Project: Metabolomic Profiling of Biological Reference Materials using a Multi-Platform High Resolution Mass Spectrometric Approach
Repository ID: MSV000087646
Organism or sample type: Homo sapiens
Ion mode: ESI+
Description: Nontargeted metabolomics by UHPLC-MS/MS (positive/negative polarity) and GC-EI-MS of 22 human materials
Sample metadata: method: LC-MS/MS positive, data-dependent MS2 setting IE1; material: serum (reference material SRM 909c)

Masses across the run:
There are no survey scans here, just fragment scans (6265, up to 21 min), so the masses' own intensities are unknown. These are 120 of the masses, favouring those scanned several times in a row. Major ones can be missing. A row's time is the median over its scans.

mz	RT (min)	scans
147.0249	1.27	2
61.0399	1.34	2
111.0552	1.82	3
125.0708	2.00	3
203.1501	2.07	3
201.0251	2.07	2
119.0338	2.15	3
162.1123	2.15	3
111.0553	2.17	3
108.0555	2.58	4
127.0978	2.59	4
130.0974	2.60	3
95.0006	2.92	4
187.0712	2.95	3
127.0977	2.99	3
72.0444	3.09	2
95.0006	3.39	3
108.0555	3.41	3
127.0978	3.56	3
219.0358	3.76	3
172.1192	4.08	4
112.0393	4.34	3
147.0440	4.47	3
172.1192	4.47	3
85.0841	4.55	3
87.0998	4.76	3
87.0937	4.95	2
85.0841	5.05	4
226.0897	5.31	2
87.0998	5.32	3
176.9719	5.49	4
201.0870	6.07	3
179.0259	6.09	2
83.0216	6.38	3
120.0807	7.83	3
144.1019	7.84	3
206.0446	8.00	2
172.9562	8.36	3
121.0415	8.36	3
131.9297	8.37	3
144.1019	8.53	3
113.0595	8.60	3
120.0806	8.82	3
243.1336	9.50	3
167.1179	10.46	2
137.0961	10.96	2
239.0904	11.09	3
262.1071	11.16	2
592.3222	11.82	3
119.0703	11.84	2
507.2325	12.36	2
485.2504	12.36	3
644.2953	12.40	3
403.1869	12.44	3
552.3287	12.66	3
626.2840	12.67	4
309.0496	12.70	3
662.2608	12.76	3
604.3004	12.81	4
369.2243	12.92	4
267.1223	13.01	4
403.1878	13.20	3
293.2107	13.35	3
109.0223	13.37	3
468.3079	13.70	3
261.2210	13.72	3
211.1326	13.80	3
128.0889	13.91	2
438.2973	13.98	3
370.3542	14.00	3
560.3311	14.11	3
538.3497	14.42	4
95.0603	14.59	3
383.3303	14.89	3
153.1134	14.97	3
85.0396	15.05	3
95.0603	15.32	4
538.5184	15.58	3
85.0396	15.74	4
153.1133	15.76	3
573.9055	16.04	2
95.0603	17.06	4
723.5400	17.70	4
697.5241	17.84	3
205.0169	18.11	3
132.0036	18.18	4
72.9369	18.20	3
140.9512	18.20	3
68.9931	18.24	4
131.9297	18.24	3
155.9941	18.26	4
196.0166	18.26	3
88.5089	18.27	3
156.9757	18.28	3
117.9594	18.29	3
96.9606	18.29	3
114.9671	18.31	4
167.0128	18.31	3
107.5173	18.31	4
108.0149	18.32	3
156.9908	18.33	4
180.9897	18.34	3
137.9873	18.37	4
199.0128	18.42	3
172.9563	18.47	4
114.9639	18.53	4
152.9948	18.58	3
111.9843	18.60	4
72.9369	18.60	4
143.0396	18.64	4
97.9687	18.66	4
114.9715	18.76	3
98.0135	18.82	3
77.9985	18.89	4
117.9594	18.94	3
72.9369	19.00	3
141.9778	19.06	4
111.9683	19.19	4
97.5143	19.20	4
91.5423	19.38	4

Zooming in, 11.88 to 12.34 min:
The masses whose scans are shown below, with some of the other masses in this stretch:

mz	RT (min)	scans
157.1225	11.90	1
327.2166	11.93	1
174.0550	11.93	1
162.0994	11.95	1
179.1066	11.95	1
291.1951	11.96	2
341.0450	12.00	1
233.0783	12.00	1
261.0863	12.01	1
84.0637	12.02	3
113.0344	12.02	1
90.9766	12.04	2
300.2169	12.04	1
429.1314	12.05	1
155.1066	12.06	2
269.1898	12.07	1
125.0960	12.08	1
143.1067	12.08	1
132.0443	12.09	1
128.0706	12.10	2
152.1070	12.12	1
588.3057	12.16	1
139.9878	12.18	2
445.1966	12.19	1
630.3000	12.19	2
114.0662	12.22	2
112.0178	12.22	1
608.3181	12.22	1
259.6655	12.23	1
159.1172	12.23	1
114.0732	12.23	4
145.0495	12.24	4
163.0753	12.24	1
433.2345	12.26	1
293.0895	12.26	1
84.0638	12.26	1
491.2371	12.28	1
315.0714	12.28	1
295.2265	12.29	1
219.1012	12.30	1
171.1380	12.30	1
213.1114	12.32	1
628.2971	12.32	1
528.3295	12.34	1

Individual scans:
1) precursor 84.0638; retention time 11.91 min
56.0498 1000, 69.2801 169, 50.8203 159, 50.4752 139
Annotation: Ion C4H7N2+, likely [M+H]+ of C4H6N2; structure open. The selected precursor is its M+1 isotope peak.

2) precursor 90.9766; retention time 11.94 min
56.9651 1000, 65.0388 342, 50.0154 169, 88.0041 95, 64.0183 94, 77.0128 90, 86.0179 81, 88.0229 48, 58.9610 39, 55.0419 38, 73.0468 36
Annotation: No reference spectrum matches. Formula: undetermined.

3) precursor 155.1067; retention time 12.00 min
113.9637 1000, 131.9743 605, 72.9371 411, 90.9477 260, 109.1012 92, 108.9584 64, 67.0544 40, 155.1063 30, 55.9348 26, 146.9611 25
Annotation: Tentative composition C9H15O2+. Another ion of the same compound would help confirm this. Some main peaks are unassigned, so the spectrum may be mixed.

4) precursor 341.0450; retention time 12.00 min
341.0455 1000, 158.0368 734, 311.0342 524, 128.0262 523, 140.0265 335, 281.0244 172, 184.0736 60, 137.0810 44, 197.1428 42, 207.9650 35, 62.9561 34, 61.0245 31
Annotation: Tentative composition C15H15Cl2N2O3+.
Peak assignments: 128.0262 = C6H7ClN+; 140.0265 = C7H7ClN+; 158.0368 = C7H9ClNO+ loss of C8H6ClNO2; 281.0244 = C13H11Cl2N2O+ loss of C2H4O2; 311.0342 = C14H13Cl2N2O2+ loss of CH2O; 341.0455 = precursor

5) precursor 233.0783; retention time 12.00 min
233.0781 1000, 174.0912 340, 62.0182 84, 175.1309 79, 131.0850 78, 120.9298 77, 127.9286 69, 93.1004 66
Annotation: Tentative composition C11H14NaO4+. A better scan would help confirm this.

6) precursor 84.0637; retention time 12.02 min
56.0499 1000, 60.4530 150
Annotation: Tentative composition C4H7N2+. The selected precursor is its M+1 isotope peak.

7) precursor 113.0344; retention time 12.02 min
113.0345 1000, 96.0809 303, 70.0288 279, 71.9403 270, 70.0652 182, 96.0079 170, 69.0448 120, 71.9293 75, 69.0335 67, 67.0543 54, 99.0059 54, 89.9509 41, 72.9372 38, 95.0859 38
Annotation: Tentatively Uracil, O=c1cc[nH]c(=O)[nH]1 (C4H4N2O2, [M+H]+).

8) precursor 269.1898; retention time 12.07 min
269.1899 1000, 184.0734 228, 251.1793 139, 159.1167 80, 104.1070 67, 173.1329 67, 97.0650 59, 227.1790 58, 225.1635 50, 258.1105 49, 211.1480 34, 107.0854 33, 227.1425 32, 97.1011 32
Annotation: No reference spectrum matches. Formula: undetermined. Losses from the precursor: H2O to 251.1793, C2H2O to 227.1790, C3H6 to 227.1425. Low-mass fragments fit 173.1329 C13H17+, 159.1167 C12H15+, 107.0854 C8H11+, 104.1070 C5H14NO+, 97.1011 C7H13+, 97.0650 C6H9O+. Often a marker: 104.1070 (choline); isomers are possible.

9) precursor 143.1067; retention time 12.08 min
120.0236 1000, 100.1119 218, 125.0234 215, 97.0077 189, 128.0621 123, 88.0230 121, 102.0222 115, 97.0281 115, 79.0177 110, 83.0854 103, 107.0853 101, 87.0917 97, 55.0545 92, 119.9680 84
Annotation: Ion C8H15O2+, likely [M+H]+ of C8H14O2; structure open.

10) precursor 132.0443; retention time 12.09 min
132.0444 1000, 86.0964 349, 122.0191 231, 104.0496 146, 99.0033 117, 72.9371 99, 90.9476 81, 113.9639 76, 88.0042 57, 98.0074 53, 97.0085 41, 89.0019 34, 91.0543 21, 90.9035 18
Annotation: Tentative composition C8H6NO+. May be an in-source fragment.

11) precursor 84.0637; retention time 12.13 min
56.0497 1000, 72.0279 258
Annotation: Tentative composition C4H7N2+. The selected precursor is its M+1 isotope peak.

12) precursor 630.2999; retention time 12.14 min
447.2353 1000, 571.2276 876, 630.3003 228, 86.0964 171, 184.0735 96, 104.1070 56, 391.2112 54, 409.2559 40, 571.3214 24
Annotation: Ion C28H50NNaO11P+, likely [M+Na]+ of C28H50NO11P; structure open.
Peak assignments: 86.0964 = C5H12N+; 104.1070 = C5H14NO+; 391.2112 = C22H31O6+; 571.2276 = C25H41NaO11P+ loss of C3H9N; 630.3003 = precursor
Candidates for C28H50NO11P [M+Na]+, with the chance of each: 2-(prostaglandin G2)-glycero-3-phosphocholine, CCCCCC(C=CC1C2CC(OO2)C1CC=CCCCC(=O)OC(CO)COP(=O)([O-])OCC[N+](C)(C)C)OO, p=9%; CCCCCC(O)C=CC1C(O)CC(O)C1CC=CCC(=O)OC(COC(C)=O)COP(=O)([O-])OCC[N+](C)(C)C, p=3%; none of these, p=88%

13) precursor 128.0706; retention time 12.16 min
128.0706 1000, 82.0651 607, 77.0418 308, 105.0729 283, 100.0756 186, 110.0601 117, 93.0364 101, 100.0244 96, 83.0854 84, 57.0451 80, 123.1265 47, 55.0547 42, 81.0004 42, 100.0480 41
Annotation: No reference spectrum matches. Formula: undetermined. Losses from the precursor: H2O to 110.0601, CO to 100.0756, CH2O2 to 82.0651. Low-mass fragments fit 110.0601 C6H8NO+, 100.0756 C5H10NO+, 82.0651 C5H8N+, 57.0451 C2H5N2+, 55.0547 C4H7+.

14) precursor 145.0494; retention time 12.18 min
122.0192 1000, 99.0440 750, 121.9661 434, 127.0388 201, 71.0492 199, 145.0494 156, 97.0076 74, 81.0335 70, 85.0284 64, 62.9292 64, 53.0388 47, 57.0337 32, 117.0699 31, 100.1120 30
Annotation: The ion is C6H9O4+. Some main peaks are unassigned, so the spectrum may be mixed.

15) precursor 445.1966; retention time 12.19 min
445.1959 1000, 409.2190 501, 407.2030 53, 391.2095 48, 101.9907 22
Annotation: Likely cobalt adduct ion: CoC17H37N3O5Na+.

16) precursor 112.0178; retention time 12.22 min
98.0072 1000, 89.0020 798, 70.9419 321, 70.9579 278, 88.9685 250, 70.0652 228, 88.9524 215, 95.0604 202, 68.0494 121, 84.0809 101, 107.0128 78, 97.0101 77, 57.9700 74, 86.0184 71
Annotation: Likely inorganic or metal-containing ion. A better scan would help confirm this.

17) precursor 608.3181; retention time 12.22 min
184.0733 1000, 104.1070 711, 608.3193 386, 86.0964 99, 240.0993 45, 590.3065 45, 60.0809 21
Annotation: Elutes with scan 12, and together they fit one molecule, C28H50NO11P, as [M+Na]+ there and [M+H]+ here. The ion is then C28H51NO11P+.
Peak assignments: 86.0964 = C5H12N+; 104.1070 = C5H14NO+; 184.0733 = C5H15NO4P+; 240.0993 = C8H19NO5P+; 590.3065 = C28H49NO10P+ loss of H2O; 608.3193 = precursor

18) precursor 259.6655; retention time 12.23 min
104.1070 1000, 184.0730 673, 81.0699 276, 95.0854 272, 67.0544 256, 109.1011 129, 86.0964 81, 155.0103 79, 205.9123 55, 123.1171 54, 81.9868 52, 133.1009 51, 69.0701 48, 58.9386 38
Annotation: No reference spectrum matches. Formula: undetermined.

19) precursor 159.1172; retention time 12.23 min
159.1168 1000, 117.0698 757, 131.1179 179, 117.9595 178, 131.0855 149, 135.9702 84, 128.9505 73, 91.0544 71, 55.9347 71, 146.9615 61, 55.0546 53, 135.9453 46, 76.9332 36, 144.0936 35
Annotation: Tentative composition C12H15+.
Peak assignments: 55.0546 = C4H7+ loss of C8H8; 91.0544 = C7H7+ loss of C5H8; 117.0698 = C9H9+ loss of C3H6; 131.0855 = C10H11+ loss of C2H4; 159.1168 = precursor

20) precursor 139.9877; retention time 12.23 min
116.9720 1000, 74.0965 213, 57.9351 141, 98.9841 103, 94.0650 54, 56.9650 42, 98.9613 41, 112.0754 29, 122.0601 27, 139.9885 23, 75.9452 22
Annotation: Likely inorganic or metal-containing ion.

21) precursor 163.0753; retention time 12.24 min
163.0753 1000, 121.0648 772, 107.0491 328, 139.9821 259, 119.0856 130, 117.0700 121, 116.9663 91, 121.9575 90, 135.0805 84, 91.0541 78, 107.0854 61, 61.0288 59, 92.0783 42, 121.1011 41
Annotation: The ion is C10H11O2+. May be an in-source fragment.
Peak assignments: 61.0288 = C2H5O2+ loss of C8H6; 91.0541 = C7H7+ loss of C3H4O2; 107.0491 = C7H7O+ loss of C3H4O; 107.0854 = C8H11+ loss of C2O2; 117.0700 = C9H9+ loss of CH2O2; 119.0856 = C9H11+ loss of CO2; 121.0648 = C8H9O+ loss of C2H2O; 135.0805 = C9H11O+ loss of CO; 163.0753 = precursor

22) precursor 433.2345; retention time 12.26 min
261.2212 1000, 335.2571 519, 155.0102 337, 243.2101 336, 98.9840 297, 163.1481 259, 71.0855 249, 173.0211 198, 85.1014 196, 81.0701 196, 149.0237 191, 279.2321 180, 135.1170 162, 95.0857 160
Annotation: Ion C21H38O7P+, likely [M+H]+ of C21H37O7P; structure open. Likely class: Glycerophospholipids.
Peak assignments: 71.0855 = C5H11+; 81.0701 = C6H9+; 85.1014 = C6H13+; 95.0857 = C7H11+; 98.9840 = H4O4P+; 135.1170 = C10H15+; 149.0237 = C8H5O3+; 155.0102 = C3H8O5P+; 163.1481 = C12H19+; 173.0211 = C3H10O6P+; 243.2101 = C18H27+; 261.2212 = C18H29O+ loss of C3H9O6P; 279.2321 = C18H31O2+ loss of C3H7O5P; 335.2571 = C21H35O3+ loss of H3PO4

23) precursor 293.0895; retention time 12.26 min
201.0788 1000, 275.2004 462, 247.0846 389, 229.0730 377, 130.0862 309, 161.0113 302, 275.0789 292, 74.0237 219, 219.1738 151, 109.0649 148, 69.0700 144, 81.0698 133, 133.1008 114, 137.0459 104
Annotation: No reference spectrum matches. Formula: undetermined. Losses from the precursor: H2O to 275.0789, CH2O2 to 247.0846, CH2O2 + H2O to 229.0730. Low-mass fragments fit 137.0459 C5H5N4O+, 130.0862 C6H12NO2+, 109.0649 C7H9O+, 81.0698 C6H9+, 74.0237 C2H4NO2+, 69.0700 C5H9+.

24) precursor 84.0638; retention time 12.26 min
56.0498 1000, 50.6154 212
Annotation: Ion C4H7N2+, likely [M+H]+ of C4H6N2; structure open. The selected precursor is its M+1 isotope peak.

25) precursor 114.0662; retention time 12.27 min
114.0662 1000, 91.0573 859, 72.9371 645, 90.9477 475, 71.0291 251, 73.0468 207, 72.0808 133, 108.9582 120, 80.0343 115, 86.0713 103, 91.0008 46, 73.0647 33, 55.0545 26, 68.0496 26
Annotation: Tentative composition C4H8N3O+. This spectrum alone may not be enough to confirm it. Some main peaks are unassigned, so the spectrum may be mixed.

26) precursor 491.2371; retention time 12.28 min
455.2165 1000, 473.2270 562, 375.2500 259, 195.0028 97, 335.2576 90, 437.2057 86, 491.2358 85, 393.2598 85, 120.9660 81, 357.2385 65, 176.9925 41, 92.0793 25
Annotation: Tentative composition C25H35N2O8+.
Peak assignments: 437.2057 = C25H29N2O5+ loss of 3 H2O; 455.2165 = C25H31N2O6+ loss of 2 H2O; 473.2270 = C25H33N2O7+ loss of H2O; 491.2358 = precursor

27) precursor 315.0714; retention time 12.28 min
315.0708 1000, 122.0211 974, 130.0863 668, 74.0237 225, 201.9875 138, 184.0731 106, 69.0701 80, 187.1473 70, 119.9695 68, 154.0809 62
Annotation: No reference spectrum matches. Tentative formulas, best first: C10H17N2NaO6P+, score 0.31. Low-mass fragments fit 74.0237 C2H4NO2+, 69.0701 C5H9+.

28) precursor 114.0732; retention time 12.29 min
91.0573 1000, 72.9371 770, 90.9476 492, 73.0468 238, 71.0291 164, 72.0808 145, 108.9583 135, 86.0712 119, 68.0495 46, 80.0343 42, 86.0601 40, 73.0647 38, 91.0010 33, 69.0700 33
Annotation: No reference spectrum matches. Formula: undetermined.

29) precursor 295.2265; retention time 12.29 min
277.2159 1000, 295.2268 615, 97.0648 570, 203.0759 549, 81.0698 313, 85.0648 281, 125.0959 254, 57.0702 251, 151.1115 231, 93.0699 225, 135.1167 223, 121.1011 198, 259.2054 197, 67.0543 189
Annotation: The ion is C18H31O3+.
Peak assignments: 57.0702 = C4H9+; 67.0543 = C5H7+; 81.0698 = C6H9+; 85.0648 = C5H9O+; 93.0699 = C7H9+; 97.0648 = C6H9O+ loss of C12H22O2; 121.1011 = C9H13+ loss of C9H18O3; 125.0959 = C8H13O+ loss of C10H18O2; 135.1167 = C10H15+ loss of C8H16O3; 151.1115 = C10H15O+ loss of C8H16O2; 259.2054 = C18H27O+ loss of 2 H2O; 277.2159 = C18H29O2+ loss of H2O; 295.2268 = precursor

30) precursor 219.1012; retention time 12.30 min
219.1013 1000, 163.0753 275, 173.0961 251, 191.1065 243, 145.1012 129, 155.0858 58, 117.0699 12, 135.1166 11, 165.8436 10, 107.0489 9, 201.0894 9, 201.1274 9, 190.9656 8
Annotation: The ion is C13H15O3+. Likely class: Phenylpropanoic acids.
Peak assignments: 117.0699 = C9H9+ loss of C4H6O3; 135.1166 = C10H15+ loss of C3O3; 145.1012 = C11H13+ loss of C2H2O3; 155.0858 = C12H11+ loss of CH2O2 + H2O; 163.0753 = C10H11O2+ loss of C3H4O; 173.0961 = C12H13O+ loss of CH2O2; 191.1065 = C12H15O2+ loss of CO; 219.1013 = precursor

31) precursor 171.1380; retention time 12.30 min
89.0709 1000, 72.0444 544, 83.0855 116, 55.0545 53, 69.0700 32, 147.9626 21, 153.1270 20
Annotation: Ion C10H19O2+, likely [M+H]+ of C10H18O2; structure open.

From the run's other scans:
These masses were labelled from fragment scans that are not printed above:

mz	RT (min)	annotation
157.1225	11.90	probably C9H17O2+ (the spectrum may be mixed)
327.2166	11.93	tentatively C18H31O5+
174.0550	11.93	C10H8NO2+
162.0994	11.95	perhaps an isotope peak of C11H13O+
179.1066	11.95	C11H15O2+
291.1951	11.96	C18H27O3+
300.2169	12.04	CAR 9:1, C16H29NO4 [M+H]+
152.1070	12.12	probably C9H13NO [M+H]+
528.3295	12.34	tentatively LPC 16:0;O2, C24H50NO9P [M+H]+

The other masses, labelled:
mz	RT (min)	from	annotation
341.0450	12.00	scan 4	tentatively C15H15Cl2N2O3+
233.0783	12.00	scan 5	tentatively C11H14NaO4+
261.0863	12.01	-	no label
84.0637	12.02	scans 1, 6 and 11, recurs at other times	perhaps an isotope peak of C4H7N2+ (perhaps background, or a peak's tail)
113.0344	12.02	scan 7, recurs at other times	tentatively Uracil, C4H4N2O2 [M+H]+ (perhaps background, or a peak's tail)
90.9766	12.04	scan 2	no label
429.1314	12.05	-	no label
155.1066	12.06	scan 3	tentatively C9H15O2+ (the spectrum may be mixed)
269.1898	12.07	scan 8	no label
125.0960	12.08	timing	probably [M+H-H2O]+ of the molecule that gives 143.1067 (C8H14O2)
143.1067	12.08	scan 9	probably C8H14O2 [M+H]+
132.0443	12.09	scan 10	tentatively C8H6NO+
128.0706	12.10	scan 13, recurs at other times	no label (perhaps background, or a peak's tail)
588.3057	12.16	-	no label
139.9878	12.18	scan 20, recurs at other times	probably an inorganic or metal-containing ion (perhaps background, or a peak's tail)
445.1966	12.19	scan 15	probably a cobalt adduct ion
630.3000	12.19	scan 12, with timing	probably [M+Na]+ of the molecule that gives 608.3181 (C28H50NO11P)
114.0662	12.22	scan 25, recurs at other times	tentatively C4H8N3O+ (the spectrum may be mixed) (perhaps background, or a peak's tail)
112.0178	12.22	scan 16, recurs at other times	probably an inorganic or metal-containing ion (perhaps background, or a peak's tail)
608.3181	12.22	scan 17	probably C28H50NO11P [M+H]+
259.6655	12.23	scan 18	no label
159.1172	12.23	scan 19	tentatively C12H15+
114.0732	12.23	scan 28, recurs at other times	no label (perhaps background, or a peak's tail)
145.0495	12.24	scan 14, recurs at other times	probably C6H9O4+ (the spectrum may be mixed) (perhaps background, or a peak's tail)
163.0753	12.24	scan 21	C10H11O2+
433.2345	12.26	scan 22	probably C21H37O7P [M+H]+
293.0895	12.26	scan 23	no label
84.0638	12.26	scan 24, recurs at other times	perhaps an isotope peak of C4H7N2+ (perhaps background, or a peak's tail)
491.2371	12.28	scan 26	tentatively C25H35N2O8+
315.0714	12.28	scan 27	no label
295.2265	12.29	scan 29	C18H31O3+
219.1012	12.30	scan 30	C13H15O3+
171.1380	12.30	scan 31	probably C10H18O2 [M+H]+
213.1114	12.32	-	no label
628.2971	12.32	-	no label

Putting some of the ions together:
- At 12.08 min, 2 masses probably come from one molecule, C8H14O2: 143.1067 [M+H]+ and 125.0960 [M+H-H2O]+.
- At 12.22 min, 2 masses probably come from one molecule, C28H50NO11P: 608.3181 [M+H]+ and 630.3000 [M+Na]+.